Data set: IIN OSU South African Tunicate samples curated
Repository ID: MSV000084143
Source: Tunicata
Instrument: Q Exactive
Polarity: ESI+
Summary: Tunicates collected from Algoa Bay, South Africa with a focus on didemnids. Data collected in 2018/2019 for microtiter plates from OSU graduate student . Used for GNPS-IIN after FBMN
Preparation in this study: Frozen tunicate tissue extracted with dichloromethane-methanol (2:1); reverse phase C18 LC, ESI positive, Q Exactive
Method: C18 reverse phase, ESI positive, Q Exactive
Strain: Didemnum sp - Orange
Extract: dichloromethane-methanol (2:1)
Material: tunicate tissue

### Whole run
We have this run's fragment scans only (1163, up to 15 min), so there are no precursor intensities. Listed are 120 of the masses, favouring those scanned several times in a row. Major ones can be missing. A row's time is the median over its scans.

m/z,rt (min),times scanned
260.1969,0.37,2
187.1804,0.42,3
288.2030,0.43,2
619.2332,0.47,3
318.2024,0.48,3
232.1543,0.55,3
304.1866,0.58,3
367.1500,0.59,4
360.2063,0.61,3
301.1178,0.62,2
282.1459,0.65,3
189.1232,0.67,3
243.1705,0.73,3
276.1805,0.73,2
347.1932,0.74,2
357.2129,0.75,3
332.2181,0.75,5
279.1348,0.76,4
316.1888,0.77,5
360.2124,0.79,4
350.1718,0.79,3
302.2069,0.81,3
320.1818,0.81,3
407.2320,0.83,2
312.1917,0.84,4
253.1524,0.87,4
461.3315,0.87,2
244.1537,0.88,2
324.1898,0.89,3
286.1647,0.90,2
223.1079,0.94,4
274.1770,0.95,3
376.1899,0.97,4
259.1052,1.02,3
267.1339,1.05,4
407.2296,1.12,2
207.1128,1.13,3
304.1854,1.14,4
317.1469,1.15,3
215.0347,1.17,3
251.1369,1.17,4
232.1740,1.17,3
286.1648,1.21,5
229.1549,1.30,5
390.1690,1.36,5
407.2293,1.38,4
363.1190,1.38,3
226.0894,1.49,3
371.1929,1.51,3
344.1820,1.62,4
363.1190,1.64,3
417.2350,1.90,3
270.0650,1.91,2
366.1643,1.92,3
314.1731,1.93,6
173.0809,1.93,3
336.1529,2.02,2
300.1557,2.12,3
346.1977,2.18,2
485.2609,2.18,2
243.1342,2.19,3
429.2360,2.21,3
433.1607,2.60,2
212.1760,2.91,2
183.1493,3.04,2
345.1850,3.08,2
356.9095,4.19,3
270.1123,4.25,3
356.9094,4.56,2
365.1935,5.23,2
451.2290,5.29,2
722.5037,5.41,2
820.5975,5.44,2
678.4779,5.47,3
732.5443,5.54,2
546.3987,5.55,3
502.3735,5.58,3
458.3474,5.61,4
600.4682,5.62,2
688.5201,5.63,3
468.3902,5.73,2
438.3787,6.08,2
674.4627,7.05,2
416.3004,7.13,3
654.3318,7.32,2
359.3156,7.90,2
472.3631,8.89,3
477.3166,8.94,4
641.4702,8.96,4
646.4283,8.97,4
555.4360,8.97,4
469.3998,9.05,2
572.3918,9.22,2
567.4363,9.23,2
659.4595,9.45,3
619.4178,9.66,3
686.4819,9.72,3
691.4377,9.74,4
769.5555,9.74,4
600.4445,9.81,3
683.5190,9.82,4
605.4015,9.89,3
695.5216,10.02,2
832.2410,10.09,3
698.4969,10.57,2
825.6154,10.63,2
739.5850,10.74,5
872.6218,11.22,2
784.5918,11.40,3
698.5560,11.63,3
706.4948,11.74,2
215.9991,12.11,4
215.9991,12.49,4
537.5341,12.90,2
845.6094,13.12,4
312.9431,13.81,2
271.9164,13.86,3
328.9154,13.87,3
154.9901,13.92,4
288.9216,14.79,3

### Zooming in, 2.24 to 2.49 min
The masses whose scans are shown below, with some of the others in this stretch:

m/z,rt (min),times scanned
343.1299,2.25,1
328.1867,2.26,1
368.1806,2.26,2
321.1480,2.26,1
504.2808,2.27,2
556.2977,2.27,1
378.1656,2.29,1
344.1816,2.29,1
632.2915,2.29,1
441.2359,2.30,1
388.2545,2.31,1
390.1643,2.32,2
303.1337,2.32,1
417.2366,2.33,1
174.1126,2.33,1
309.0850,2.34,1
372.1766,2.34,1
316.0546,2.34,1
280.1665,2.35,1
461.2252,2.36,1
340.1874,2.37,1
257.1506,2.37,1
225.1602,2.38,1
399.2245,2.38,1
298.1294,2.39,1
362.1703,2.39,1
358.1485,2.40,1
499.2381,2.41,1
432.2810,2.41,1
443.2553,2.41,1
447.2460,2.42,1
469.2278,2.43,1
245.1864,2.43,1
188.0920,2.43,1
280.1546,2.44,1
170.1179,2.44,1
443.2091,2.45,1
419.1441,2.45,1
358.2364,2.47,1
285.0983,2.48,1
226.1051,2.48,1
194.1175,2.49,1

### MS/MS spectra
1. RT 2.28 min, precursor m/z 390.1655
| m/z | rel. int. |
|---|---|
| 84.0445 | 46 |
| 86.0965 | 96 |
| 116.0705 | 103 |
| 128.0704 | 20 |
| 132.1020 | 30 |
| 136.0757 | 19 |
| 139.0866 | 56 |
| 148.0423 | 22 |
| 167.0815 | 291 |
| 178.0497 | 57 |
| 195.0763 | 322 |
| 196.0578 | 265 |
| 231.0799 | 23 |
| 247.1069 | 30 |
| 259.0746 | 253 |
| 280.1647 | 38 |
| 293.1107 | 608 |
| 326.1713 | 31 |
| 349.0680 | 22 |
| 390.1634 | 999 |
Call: Ion C17H25N3NaO6+, likely [M+Na]+ of C17H25N3O6; structure open. This ion alone may not settle the call. Estimated probability 0.82.
Assigned peaks: 390.1634 C17H25N3NaO6+ precursor | 326.1713 C15H24N3O5+ loss of C2HNaO | 293.1107 C12H18N2NaO5+ loss of C5H7NO | 247.1069 C13H15N2O3+ | 196.0578 C7H11NNaO4+ | 195.0763 C9H11N2O3+ | 178.0497 C9H8NO3+ | 167.0815 C8H11N2O2+ | 139.0866 C7H11N2O+ | 132.1020 C6H14NO2+ | 116.0705 C5H10NO2+ | 86.0965 C5H12N+ | 84.0445 C4H6NO+

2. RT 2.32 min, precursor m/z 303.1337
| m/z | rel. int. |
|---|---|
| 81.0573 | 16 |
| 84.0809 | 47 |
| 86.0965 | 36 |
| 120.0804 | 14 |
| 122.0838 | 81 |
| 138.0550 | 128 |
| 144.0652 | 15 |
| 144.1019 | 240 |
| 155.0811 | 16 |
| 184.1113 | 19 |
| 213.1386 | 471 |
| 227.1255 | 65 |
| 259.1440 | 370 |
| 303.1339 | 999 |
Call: Ion C16H19N2O4+, likely [M+H]+ of C16H18N2O4; structure open. Estimated probability 0.85.
Assigned peaks: 303.1339 C16H19N2O4+ precursor | 259.1440 C15H19N2O2+ loss of CO2 | 213.1386 C14H17N2+ loss of C2H2O4 | 184.1113 C13H14N+ | 144.1019 C7H14NO2+ | 138.0550 C7H8NO2+ | 122.0838 C7H10N2+• | 86.0965 C5H12N+ | 84.0809 C5H10N+

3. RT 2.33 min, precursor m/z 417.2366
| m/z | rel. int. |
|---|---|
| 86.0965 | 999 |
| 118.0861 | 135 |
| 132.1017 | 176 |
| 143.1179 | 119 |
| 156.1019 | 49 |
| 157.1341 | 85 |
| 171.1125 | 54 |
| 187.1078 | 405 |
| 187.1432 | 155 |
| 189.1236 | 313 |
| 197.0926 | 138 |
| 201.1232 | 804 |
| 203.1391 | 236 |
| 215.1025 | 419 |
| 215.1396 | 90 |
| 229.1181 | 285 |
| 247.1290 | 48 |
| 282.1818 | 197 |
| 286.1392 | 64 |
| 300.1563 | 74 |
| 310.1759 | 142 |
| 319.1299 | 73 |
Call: Ion formula probably C18H33N4O7+. This spectrum alone may not be enough to confirm it. Estimated probability 0.54.
Assigned peaks: 310.1759 C15H24N3O4+ | 300.1563 C13H22N3O5+ | 286.1392 C12H20N3O5+ | 282.1818 C14H24N3O3+ | 247.1290 C10H19N2O5+ | 229.1181 C10H17N2O4+ | 215.1396 C10H19N2O3+ | 215.1025 C9H15N2O4+ | 203.1391 C9H19N2O3+ | 201.1232 C9H17N2O3+ | 197.0926 C9H13N2O3+ | 189.1236 C8H17N2O3+ | 187.1432 C9H19N2O2+ | 187.1078 C8H15N2O3+ | 171.1125 C8H15N2O2+ | 157.1341 C8H17N2O+ | 156.1019 C8H14NO2+ | 143.1179 C7H15N2O+ | 132.1017 C6H14NO2+ | 118.0861 C5H12NO2+ | 86.0965 C5H12N+

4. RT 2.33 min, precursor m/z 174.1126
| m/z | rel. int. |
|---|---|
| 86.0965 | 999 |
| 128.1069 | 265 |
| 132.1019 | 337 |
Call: [M+H]+ of C8H15NO3; a weak lead is N-acetyl-l-leucine, CC(=O)NC(CC(C)C)C(=O)O or something close to it. Estimated probability 0.63. Likely class: Carboxylic acids and derivatives.
Assigned peaks: 132.1019 C6H14NO2+ loss of C2H2O | 128.1069 C7H14NO+ loss of CH2O2 | 86.0965 C5H12N+ loss of C3H4O3

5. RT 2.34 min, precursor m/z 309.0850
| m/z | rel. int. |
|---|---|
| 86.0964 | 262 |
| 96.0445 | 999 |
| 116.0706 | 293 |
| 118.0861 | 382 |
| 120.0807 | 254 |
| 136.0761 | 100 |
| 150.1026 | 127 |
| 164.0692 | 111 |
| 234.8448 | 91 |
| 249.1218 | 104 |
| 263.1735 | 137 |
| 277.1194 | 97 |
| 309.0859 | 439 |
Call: Fragments with one fitting formula: 136.0761 C8H10NO+, 120.0807 C8H10N+, 118.0861 C5H12NO2+, 116.0706 C5H10NO2+, 86.0964 C5H12N+. Candidate ion formulas, none certain: C15H12F3N2O2+ 0.30. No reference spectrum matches.

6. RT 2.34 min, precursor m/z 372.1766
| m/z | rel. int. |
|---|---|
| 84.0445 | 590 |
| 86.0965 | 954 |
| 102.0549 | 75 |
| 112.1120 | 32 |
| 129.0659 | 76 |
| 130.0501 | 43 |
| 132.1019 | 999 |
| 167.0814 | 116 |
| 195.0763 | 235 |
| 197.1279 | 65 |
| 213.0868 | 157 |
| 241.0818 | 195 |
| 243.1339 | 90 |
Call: The ion is C16H26N3O7+. Estimated probability 1.00. Likely class: Carboxylic acids and derivatives.
Assigned peaks: 243.1339 C11H19N2O4+ | 241.0818 C10H13N2O5+ | 213.0868 C9H13N2O4+ | 197.1279 C10H17N2O2+ | 195.0763 C9H11N2O3+ | 167.0814 C8H11N2O2+ | 132.1019 C6H14NO2+ | 130.0501 C5H8NO3+ | 129.0659 C5H9N2O2+ | 102.0549 C4H8NO2+ | 86.0965 C5H12N+ | 84.0445 C4H6NO+
Ranked candidates for C16H27N3O8 [M+H-H2O]+: Glu-Glu-Leu, CC(C)CC(NC(=O)C(CCC(=O)O)NC(=O)C(N)CCC(=O)O)C(=O)O, p=10% | Glu-Glu-Ile, CCC(C)C(NC(=O)C(CCC(=O)O)NC(=O)C(N)CCC(=O)O)C(=O)O, p=4% | none of these, p=86%

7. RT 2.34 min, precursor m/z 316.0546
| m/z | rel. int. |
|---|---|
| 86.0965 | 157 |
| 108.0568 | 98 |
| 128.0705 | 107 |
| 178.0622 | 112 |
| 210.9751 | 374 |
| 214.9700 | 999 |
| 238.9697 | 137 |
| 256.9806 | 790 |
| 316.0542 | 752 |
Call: Ion formula probably C13H19BrNO3+. Estimated probability 0.79.
Assigned peaks: 316.0542 C13H19BrNO3+ precursor | 256.9806 C10H10BrO3+ loss of C3H9N | 238.9697 C10H8BrO2+ | 214.9700 C8H8BrO2+ | 210.9751 C9H8BrO+ | 178.0622 C10H10O3+• | 128.0705 C6H10NO2+ | 86.0965 C5H12N+
Ranked candidates for C13H18BrNO3 [M]+: 3-(3-bromo-4-methoxyphenyl)-2-(trimethylammonio)propanoate, COc1ccc(CC(C(=O)[O-])[N+](C)(C)C)cc1Br, p=25% | none of these, p=75%

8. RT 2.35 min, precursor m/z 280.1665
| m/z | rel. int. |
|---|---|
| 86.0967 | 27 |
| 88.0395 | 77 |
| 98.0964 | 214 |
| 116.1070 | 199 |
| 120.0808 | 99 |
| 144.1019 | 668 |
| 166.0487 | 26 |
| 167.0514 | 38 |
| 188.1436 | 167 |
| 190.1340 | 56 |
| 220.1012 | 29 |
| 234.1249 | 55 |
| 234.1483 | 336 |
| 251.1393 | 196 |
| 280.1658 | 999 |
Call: Fragments with one fitting formula: 120.0808 C8H10N+, 98.0964 C6H12N+, 88.0395 C3H6NO2+. Candidate ion formulas, none certain: C14H22N3O3+ 0.09. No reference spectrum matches.

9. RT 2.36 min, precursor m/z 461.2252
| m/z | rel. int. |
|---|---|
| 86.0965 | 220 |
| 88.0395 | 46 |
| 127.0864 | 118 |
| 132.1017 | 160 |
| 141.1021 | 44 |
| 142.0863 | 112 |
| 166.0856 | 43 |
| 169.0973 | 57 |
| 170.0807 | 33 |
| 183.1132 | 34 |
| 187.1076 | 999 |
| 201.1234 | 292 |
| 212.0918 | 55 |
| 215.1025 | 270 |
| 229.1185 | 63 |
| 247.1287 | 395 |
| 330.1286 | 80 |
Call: Ion formula probably C19H33N4O9+. This spectrum alone may not be enough to confirm it. Estimated probability 0.68.
Assigned peaks: 330.1286 C13H20N3O7+ | 247.1287 C10H19N2O5+ | 229.1185 C10H17N2O4+ | 215.1025 C9H15N2O4+ | 212.0918 C10H14NO4+ | 201.1234 C9H17N2O3+ | 187.1076 C8H15N2O3+ | 169.0973 C8H13N2O2+ | 166.0856 C9H12NO2+ | 142.0863 C7H12NO2+ | 141.1021 C7H13N2O+ | 132.1017 C6H14NO2+ | 127.0864 C6H11N2O+ | 88.0395 C3H6NO2+ | 86.0965 C5H12N+

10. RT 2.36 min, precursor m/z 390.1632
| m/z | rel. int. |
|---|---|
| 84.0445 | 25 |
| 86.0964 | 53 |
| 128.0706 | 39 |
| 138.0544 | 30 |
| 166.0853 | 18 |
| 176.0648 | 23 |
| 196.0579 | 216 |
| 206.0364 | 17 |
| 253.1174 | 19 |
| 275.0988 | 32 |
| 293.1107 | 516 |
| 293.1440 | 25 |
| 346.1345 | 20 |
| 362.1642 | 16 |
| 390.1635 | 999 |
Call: Ion C17H25N3NaO6+, likely [M+Na]+ of C17H25N3O6; structure open. Estimated probability 0.88. Likely class: Carboxylic acids and derivatives. This ion alone may not settle the call.
Assigned peaks: 390.1635 C17H25N3NaO6+ precursor | 293.1107 C12H18N2NaO5+ loss of C5H7NO | 275.0988 C12H16N2NaO4+ | 196.0579 C7H11NNaO4+ | 176.0648 C3H11N3NaO4+ | 138.0544 C7H8NO2+ | 128.0706 C6H10NO2+ | 86.0964 C5H12N+ | 84.0445 C4H6NO+

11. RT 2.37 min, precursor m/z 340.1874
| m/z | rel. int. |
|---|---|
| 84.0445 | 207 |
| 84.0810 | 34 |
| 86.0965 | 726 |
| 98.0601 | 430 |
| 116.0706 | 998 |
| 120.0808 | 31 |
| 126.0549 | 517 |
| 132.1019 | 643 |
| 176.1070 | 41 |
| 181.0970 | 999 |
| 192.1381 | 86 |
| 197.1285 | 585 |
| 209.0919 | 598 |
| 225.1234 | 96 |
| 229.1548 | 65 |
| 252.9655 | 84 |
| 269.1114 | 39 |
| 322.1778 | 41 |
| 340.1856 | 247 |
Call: Ion C16H26N3O5+, likely [M+H]+ of C16H25N3O5; structure open. Estimated probability 0.96.
Assigned peaks: 340.1856 C16H26N3O5+ precursor | 322.1778 C16H24N3O4+ loss of H2O | 229.1548 C11H21N2O3+ | 225.1234 C11H17N2O3+ | 209.0919 C10H13N2O3+ | 197.1285 C10H17N2O2+ | 192.1381 C12H18NO+ | 181.0970 C9H13N2O2+ | 176.1070 C11H14NO+ | 132.1019 C6H14NO2+ | 126.0549 C6H8NO2+ | 116.0706 C5H10NO2+ | 98.0601 C5H8NO+ | 86.0965 C5H12N+ | 84.0445 C4H6NO+
Ranked candidates for C16H25N3O5 [M+H]+: CCC(C)C(NC(=O)C1CCC(=O)N1)C(=O)N1CCCC1C(=O)O, p=19% | CC(C)CC(NC(=O)C1CCC(=O)N1)C(=O)N1CCCC1C(=O)O, p=13% | none of these, p=68%

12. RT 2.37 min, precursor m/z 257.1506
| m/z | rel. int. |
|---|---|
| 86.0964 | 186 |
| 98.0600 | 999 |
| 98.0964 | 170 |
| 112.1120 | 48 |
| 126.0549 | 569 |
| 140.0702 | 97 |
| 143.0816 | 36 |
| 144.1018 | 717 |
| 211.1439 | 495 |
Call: Ion C12H21N2O4+, likely [M+H]+ of C12H20N2O4; structure open. Estimated probability 0.88. Likely class: Carboxylic acids and derivatives.
Assigned peaks: 211.1439 C11H19N2O2+ loss of CH2O2 | 144.1018 C7H14NO2+ | 140.0702 C7H10NO2+ | 126.0549 C6H8NO2+ | 112.1120 C7H14N+ | 98.0964 C6H12N+ | 98.0600 C5H8NO+ | 86.0964 C5H12N+
Ranked candidates for C12H20N2O4 [M+H]+: CCC(C)C(NC(=O)CN1CCCC1=O)C(=O)O, p=16% | CCC(C)C(NC(=O)C1CCCN1C=O)C(=O)O (in silico), p=12% | none of these, p=72%

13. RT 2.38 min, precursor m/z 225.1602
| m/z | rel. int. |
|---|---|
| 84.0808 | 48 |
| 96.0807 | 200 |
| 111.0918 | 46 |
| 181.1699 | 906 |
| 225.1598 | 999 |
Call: Ion formula probably C12H21N2O2+. Estimated probability 0.76.
Assigned peaks: 225.1598 C12H21N2O2+ precursor | 181.1699 C11H21N2+ loss of CO2 | 111.0918 C6H11N2+ | 96.0807 C6H10N+ | 84.0808 C5H10N+

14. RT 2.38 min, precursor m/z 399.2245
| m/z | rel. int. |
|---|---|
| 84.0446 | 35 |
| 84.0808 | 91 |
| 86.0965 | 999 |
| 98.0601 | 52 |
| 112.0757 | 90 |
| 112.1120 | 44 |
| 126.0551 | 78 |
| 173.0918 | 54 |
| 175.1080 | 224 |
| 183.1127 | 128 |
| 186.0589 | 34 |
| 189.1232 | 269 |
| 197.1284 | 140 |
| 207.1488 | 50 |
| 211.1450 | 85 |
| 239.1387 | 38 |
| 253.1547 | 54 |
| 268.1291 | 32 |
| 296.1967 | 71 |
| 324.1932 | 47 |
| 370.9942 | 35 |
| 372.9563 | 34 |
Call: Fragments with one fitting formula: 173.0918 C7H13N2O3+, 86.0965 C5H12N+, 84.0808 C5H10N+. Formula: undetermined. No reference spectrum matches.

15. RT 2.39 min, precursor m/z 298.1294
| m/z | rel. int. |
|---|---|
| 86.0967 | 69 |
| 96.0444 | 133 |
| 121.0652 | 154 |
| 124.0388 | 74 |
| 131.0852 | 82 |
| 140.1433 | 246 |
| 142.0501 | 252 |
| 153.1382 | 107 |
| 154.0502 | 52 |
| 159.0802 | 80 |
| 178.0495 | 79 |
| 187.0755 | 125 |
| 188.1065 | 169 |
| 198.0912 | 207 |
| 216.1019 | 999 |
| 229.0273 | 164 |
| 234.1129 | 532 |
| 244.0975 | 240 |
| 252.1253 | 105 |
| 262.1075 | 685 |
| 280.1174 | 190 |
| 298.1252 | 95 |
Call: Ion C14H20NO6+, likely [M+H]+ of C14H19NO6; structure open. Estimated probability 0.92.
Assigned peaks: 298.1252 C14H20NO6+ precursor | 280.1174 C14H18NO5+ loss of H2O | 262.1075 C14H16NO4+ loss of 2 H2O | 244.0975 C14H14NO3+ loss of 3 H2O | 234.1129 C13H16NO3+ loss of CH2O2 + H2O | 216.1019 C13H14NO2+ | 198.0912 C13H12NO+ | 188.1065 C12H14NO+ | 187.0755 C12H11O2+ | 178.0495 C9H8NO3+ | 159.0802 C11H11O+ | 154.0502 C7H8NO3+ | 142.0501 C6H8NO3+ | 131.0852 C10H11+ | 124.0388 C6H6NO2+ | 121.0652 C8H9O+ | 96.0444 C5H6NO+ | 86.0967 C5H12N+

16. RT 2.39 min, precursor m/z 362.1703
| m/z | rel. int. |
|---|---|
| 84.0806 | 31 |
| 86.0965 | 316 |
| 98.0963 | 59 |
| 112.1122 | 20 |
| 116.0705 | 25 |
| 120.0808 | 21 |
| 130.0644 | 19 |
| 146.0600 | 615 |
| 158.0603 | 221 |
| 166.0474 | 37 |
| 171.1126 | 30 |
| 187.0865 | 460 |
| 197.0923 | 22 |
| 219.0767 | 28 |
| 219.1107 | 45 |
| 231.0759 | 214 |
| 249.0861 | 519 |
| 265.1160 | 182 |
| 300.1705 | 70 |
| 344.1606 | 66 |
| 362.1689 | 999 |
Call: Comes out with scan 11, and the two masses fit one molecule, C16H25N3O5, as [M+H]+ there and [M+Na]+ here. So this ion is probably C16H25N3NaO5+.
Assigned peaks: 362.1689 C16H25N3NaO5+ precursor | 265.1160 C11H18N2NaO4+ loss of C5H7NO | 219.1107 C10H16N2NaO2+ | 187.0865 C11H11N2O+ | 171.1126 C8H15N2O2+ | 166.0474 C6H9NNaO3+ | 158.0603 C10H8NO+ | 146.0600 C9H8NO+ | 116.0705 C5H10NO2+ | 98.0963 C6H12N+ | 86.0965 C5H12N+ | 84.0806 C5H10N+

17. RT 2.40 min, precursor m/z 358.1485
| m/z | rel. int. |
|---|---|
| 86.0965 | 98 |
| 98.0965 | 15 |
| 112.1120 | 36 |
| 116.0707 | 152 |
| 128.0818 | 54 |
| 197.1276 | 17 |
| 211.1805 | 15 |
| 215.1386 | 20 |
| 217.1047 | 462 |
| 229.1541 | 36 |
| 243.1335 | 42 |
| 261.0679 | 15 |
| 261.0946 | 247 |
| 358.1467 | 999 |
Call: Fragments with one fitting formula: 116.0707 C5H10NO2+, 112.1120 C7H14N+, 86.0965 C5H12N+. Formula: undetermined. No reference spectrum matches.

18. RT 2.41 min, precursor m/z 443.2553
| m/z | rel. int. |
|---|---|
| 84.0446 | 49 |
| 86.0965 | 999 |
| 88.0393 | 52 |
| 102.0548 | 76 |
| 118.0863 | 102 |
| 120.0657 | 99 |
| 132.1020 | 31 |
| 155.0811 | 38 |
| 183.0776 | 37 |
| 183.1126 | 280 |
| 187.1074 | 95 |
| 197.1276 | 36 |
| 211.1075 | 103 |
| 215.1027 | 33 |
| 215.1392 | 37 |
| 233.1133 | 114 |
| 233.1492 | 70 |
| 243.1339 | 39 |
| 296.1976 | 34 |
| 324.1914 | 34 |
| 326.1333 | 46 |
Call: Candidate ion formulas, none certain: C25H35N2O5+ 0.53. If right, neutral C25H34N2O5, [M+H]+. If C25H35N2O5+: fragments: 233.1492 C10H21N2O4+, 233.1133 C9H17N2O5+, 211.1075 C10H15N2O3+, 187.1074 C8H15N2O3+, 183.1126 C9H15N2O2+, 120.0657 C4H10NO3+, 118.0863 C5H12NO2+, 102.0548 C4H8NO2+, 88.0393 C3H6NO2+, 86.0965 C5H12N+, 84.0446 C4H6NO+. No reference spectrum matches.

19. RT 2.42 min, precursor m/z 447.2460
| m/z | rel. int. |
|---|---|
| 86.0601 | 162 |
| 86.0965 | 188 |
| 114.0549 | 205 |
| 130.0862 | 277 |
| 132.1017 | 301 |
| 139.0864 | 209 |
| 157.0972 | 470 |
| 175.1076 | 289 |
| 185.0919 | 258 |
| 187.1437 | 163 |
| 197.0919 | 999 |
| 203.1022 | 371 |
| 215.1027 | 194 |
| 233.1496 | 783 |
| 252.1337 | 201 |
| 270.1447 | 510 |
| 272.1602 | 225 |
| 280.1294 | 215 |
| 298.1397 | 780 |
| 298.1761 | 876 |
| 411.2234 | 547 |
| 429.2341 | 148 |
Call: Ion C19H35N4O8+, likely [M+H]+ of C19H34N4O8; structure open. This ion alone may not settle the call. Estimated probability 0.92.
Assigned peaks: 429.2341 C19H33N4O7+ loss of H2O | 411.2234 C19H31N4O6+ loss of 2 H2O | 298.1761 C14H24N3O4+ | 298.1397 C13H20N3O5+ | 280.1294 C15H20O5+• | 272.1602 C12H22N3O4+ | 270.1447 C12H20N3O4+ | 252.1337 C12H18N3O3+ | 233.1496 C10H21N2O4+ | 215.1027 C9H15N2O4+ | 203.1022 C8H15N2O4+ | 197.0919 C9H13N2O3+ | 187.1437 C9H19N2O2+ | 185.0919 C8H13N2O3+ | 175.1076 C7H15N2O3+ | 157.0972 C7H13N2O2+ | 139.0864 C7H11N2O+ | 132.1017 C6H14NO2+ | 130.0862 C6H12NO2+ | 114.0549 C5H8NO2+ | 86.0965 C5H12N+ | 86.0601 C4H8NO+

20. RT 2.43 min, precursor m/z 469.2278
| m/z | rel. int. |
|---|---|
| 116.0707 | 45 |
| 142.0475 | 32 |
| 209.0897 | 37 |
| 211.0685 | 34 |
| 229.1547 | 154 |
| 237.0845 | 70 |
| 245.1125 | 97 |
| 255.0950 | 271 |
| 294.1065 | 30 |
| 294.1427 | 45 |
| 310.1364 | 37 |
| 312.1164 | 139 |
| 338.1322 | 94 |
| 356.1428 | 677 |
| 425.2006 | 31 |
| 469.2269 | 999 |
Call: Comes out with scan 19, and together they fit one molecule, C19H34N4O8, as [M+H]+ there and [M+Na]+ here. The ion is then C19H34N4NaO8+.
Assigned peaks: 469.2269 C19H34N4NaO8+ precursor | 338.1322 C13H21N3NaO6+ | 312.1164 C11H19N3NaO6+ | 310.1364 C12H21N3NaO5+ | 294.1427 C12H21N3NaO4+ | 294.1065 C11H17N3NaO5+ | 245.1125 C10H17N2O5+ | 237.0845 C9H14N2NaO4+ | 229.1547 C11H21N2O3+ | 209.0897 C8H14N2NaO3+ | 142.0475 C4H9NNaO3+ | 116.0707 C5H10NO2+

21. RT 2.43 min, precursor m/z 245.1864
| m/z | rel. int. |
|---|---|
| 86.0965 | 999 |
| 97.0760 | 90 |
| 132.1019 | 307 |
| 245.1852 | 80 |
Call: [M+H]+ of C12H24N2O3; probably Leucylleucine, CC(C)CC(N)C(=O)NC(CC(C)C)C(=O)O or a near isomer. Estimated probability 0.71. Likely class: Carboxylic acids and derivatives.
Assigned peaks: 245.1852 C12H25N2O3+ precursor | 132.1019 C6H14NO2+ | 97.0760 C5H9N2+ | 86.0965 C5H12N+

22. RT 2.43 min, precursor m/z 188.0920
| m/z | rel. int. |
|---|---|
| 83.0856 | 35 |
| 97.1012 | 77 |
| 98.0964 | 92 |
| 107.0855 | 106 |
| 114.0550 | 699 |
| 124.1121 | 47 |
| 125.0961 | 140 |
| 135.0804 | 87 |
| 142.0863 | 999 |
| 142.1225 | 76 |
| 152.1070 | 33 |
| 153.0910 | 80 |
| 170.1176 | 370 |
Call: Ion C8H14NO4+, likely [M+H]+ of C8H13NO4; structure open. Estimated probability 0.98.
Assigned peaks: 142.0863 C7H12NO2+ loss of CH2O2 | 114.0550 C5H8NO2+ loss of C3H6O2 | 98.0964 C6H12N+ loss of C2H2O4 | 97.1012 C7H13+ loss of CHNO4

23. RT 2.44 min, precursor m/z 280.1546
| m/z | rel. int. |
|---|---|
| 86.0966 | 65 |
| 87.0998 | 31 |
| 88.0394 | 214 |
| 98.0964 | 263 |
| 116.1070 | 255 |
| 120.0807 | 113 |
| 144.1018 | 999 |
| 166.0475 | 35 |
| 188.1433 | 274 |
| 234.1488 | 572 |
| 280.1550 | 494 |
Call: The ion is C15H22NO4+. Estimated probability 1.00. Likely class: Carboxylic acids and derivatives.
Assigned peaks: 280.1550 C15H22NO4+ precursor | 234.1488 C14H20NO2+ loss of CH2O2 | 188.1433 C13H18N+ loss of C2H4O4 | 144.1018 C7H14NO2+ | 120.0807 C8H10N+ | 116.1070 C6H14NO+ | 98.0964 C6H12N+ | 88.0394 C3H6NO2+ | 86.0966 C5H12N+

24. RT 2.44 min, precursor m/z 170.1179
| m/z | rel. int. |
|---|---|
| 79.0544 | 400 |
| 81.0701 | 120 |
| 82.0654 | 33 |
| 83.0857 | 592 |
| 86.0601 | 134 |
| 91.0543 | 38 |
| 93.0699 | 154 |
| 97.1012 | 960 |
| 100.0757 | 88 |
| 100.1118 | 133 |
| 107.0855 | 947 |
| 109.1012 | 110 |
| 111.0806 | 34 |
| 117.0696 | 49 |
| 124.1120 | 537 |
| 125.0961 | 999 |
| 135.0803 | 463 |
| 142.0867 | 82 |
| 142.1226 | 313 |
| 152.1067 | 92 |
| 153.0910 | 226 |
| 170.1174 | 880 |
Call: The ion is C9H16NO2+. Estimated probability 1.00.
Assigned peaks: 170.1174 C9H16NO2+ precursor | 153.0910 C9H13O2+ loss of NH3 | 152.1067 C9H14NO+ loss of H2O | 142.1226 C8H16NO+ loss of CO | 142.0867 C7H12NO2+ loss of C2H4 | 135.0803 C9H11O+ loss of H2O + NH3 | 125.0961 C8H13O+ loss of CH3NO | 124.1120 C8H14N+ loss of CH2O2 | 117.0696 C9H9+ loss of 2 H2O + NH3 | 109.1012 C8H13+ loss of CH3NO2 | 107.0855 C8H11+ loss of CH5NO2 | 100.1118 C6H14N+ loss of C3H2O2 | 100.0757 C5H10NO+ loss of C4H6O | 97.1012 C7H13+ loss of C2H3NO2 | 93.0699 C7H9+ loss of C2H7NO2 | 86.0601 C4H8NO+ loss of C5H8O | 83.0857 C6H11+ loss of C3H5NO2 | 81.0701 C6H9+ loss of C3H7NO2 | 79.0544 C6H7+ loss of C3H9NO2

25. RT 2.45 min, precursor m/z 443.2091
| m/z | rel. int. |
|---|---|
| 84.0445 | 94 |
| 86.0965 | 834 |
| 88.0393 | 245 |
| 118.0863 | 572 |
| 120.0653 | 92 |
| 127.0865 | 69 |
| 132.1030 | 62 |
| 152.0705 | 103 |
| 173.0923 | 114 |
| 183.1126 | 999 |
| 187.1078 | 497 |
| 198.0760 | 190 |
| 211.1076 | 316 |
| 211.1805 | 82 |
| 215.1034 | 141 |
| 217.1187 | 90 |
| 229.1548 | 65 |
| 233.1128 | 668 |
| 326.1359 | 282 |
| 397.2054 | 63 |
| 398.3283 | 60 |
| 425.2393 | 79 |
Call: Fragments with one fitting formula: 120.0653 C4H10NO3+, 118.0863 C5H12NO2+, 88.0393 C3H6NO2+, 86.0965 C5H12N+, 84.0445 C4H6NO+. Formula: undetermined. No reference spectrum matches.

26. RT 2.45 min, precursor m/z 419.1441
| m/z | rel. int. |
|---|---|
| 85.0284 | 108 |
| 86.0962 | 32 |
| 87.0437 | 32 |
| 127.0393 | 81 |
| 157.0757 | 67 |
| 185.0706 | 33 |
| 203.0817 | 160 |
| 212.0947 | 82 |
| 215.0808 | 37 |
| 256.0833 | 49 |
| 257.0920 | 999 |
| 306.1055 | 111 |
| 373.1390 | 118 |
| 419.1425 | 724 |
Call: Neutral losses: CH2O2 to 373.1390, C6H10O5 to 257.0920. Candidate ion formulas, none certain: C20H23N2O8+ 0.72. If right, neutral C20H22N2O8, [M+H]+. If C20H23N2O8+: fragment formulas: 373.1390 C19H21N2O6+, 257.0920 C14H13N2O3+, 203.0817 C11H11N2O2+, 157.0757 C10H9N2+, 127.0393 C6H7O3+, 85.0284 C4H5O2+. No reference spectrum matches.

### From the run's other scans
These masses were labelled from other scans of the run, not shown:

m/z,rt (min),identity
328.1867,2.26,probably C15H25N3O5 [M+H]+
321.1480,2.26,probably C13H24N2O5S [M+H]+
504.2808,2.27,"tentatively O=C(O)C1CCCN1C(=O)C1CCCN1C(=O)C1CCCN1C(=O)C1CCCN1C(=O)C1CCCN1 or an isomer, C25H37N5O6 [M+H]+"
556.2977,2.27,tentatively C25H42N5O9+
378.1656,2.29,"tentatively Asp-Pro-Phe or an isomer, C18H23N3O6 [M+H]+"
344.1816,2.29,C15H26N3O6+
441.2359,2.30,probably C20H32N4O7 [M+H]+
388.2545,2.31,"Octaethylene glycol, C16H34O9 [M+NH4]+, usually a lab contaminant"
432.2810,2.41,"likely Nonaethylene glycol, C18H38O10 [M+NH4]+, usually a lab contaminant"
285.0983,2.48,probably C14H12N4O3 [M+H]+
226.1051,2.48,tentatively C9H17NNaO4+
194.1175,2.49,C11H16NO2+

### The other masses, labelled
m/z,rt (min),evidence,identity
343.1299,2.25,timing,probably [M+Na]+ of the molecule that gives 321.1480 (C13H24N2O5S)
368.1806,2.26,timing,probably [M+H]+ of the molecule that gives 390.1643 (C17H25N3O6)
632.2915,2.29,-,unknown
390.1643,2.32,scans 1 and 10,probably C17H25N3O6 [M+Na]+
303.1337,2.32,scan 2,probably C16H18N2O4 [M+H]+
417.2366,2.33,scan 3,tentatively C18H33N4O7+
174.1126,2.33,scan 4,"tentatively N-acetyl-l-leucine or an isomer, C8H15NO3 [M+H]+"
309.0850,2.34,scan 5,unknown
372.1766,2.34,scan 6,C16H26N3O7+
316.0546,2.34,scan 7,tentatively C13H19BrNO3+
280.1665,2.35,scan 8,unknown
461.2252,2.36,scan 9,tentatively C19H33N4O9+
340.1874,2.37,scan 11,probably C16H25N3O5 [M+H]+
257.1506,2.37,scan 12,probably C12H20N2O4 [M+H]+
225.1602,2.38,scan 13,tentatively C12H21N2O2+
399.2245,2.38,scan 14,unknown
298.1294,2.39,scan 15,probably C14H19NO6 [M+H]+
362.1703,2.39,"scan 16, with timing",probably [M+Na]+ of the molecule that gives 340.1874 (C16H25N3O5)
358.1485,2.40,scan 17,unknown
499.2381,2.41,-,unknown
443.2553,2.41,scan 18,unknown
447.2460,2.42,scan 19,probably C19H34N4O8 [M+H]+
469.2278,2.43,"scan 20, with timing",probably [M+Na]+ of the molecule that gives 447.2460 (C19H34N4O8)
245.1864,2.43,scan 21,"likely Leucylleucine or an isomer, C12H24N2O3 [M+H]+"
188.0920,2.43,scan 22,probably C8H13NO4 [M+H]+
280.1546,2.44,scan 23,C15H22NO4+
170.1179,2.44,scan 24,C9H16NO2+
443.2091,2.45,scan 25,unknown
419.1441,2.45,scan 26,unknown
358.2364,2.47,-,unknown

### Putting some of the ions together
- At 2.26 min, 2 masses probably come from one molecule, C13H24N2O5S: 321.1480 [M+H]+ and 343.1299 [M+Na]+.
- At 2.32 min, 2 masses probably come from one molecule, C17H25N3O6: 390.1643 [M+Na]+ and 368.1806 [M+H]+.
- At 2.37 min, 2 masses probably come from one molecule, C16H25N3O5: 340.1874 [M+H]+ and 362.1703 [M+Na]+.
- At 2.42 min, 2 masses probably come from one molecule, C19H34N4O8: 447.2460 [M+H]+ and 469.2278 [M+Na]+.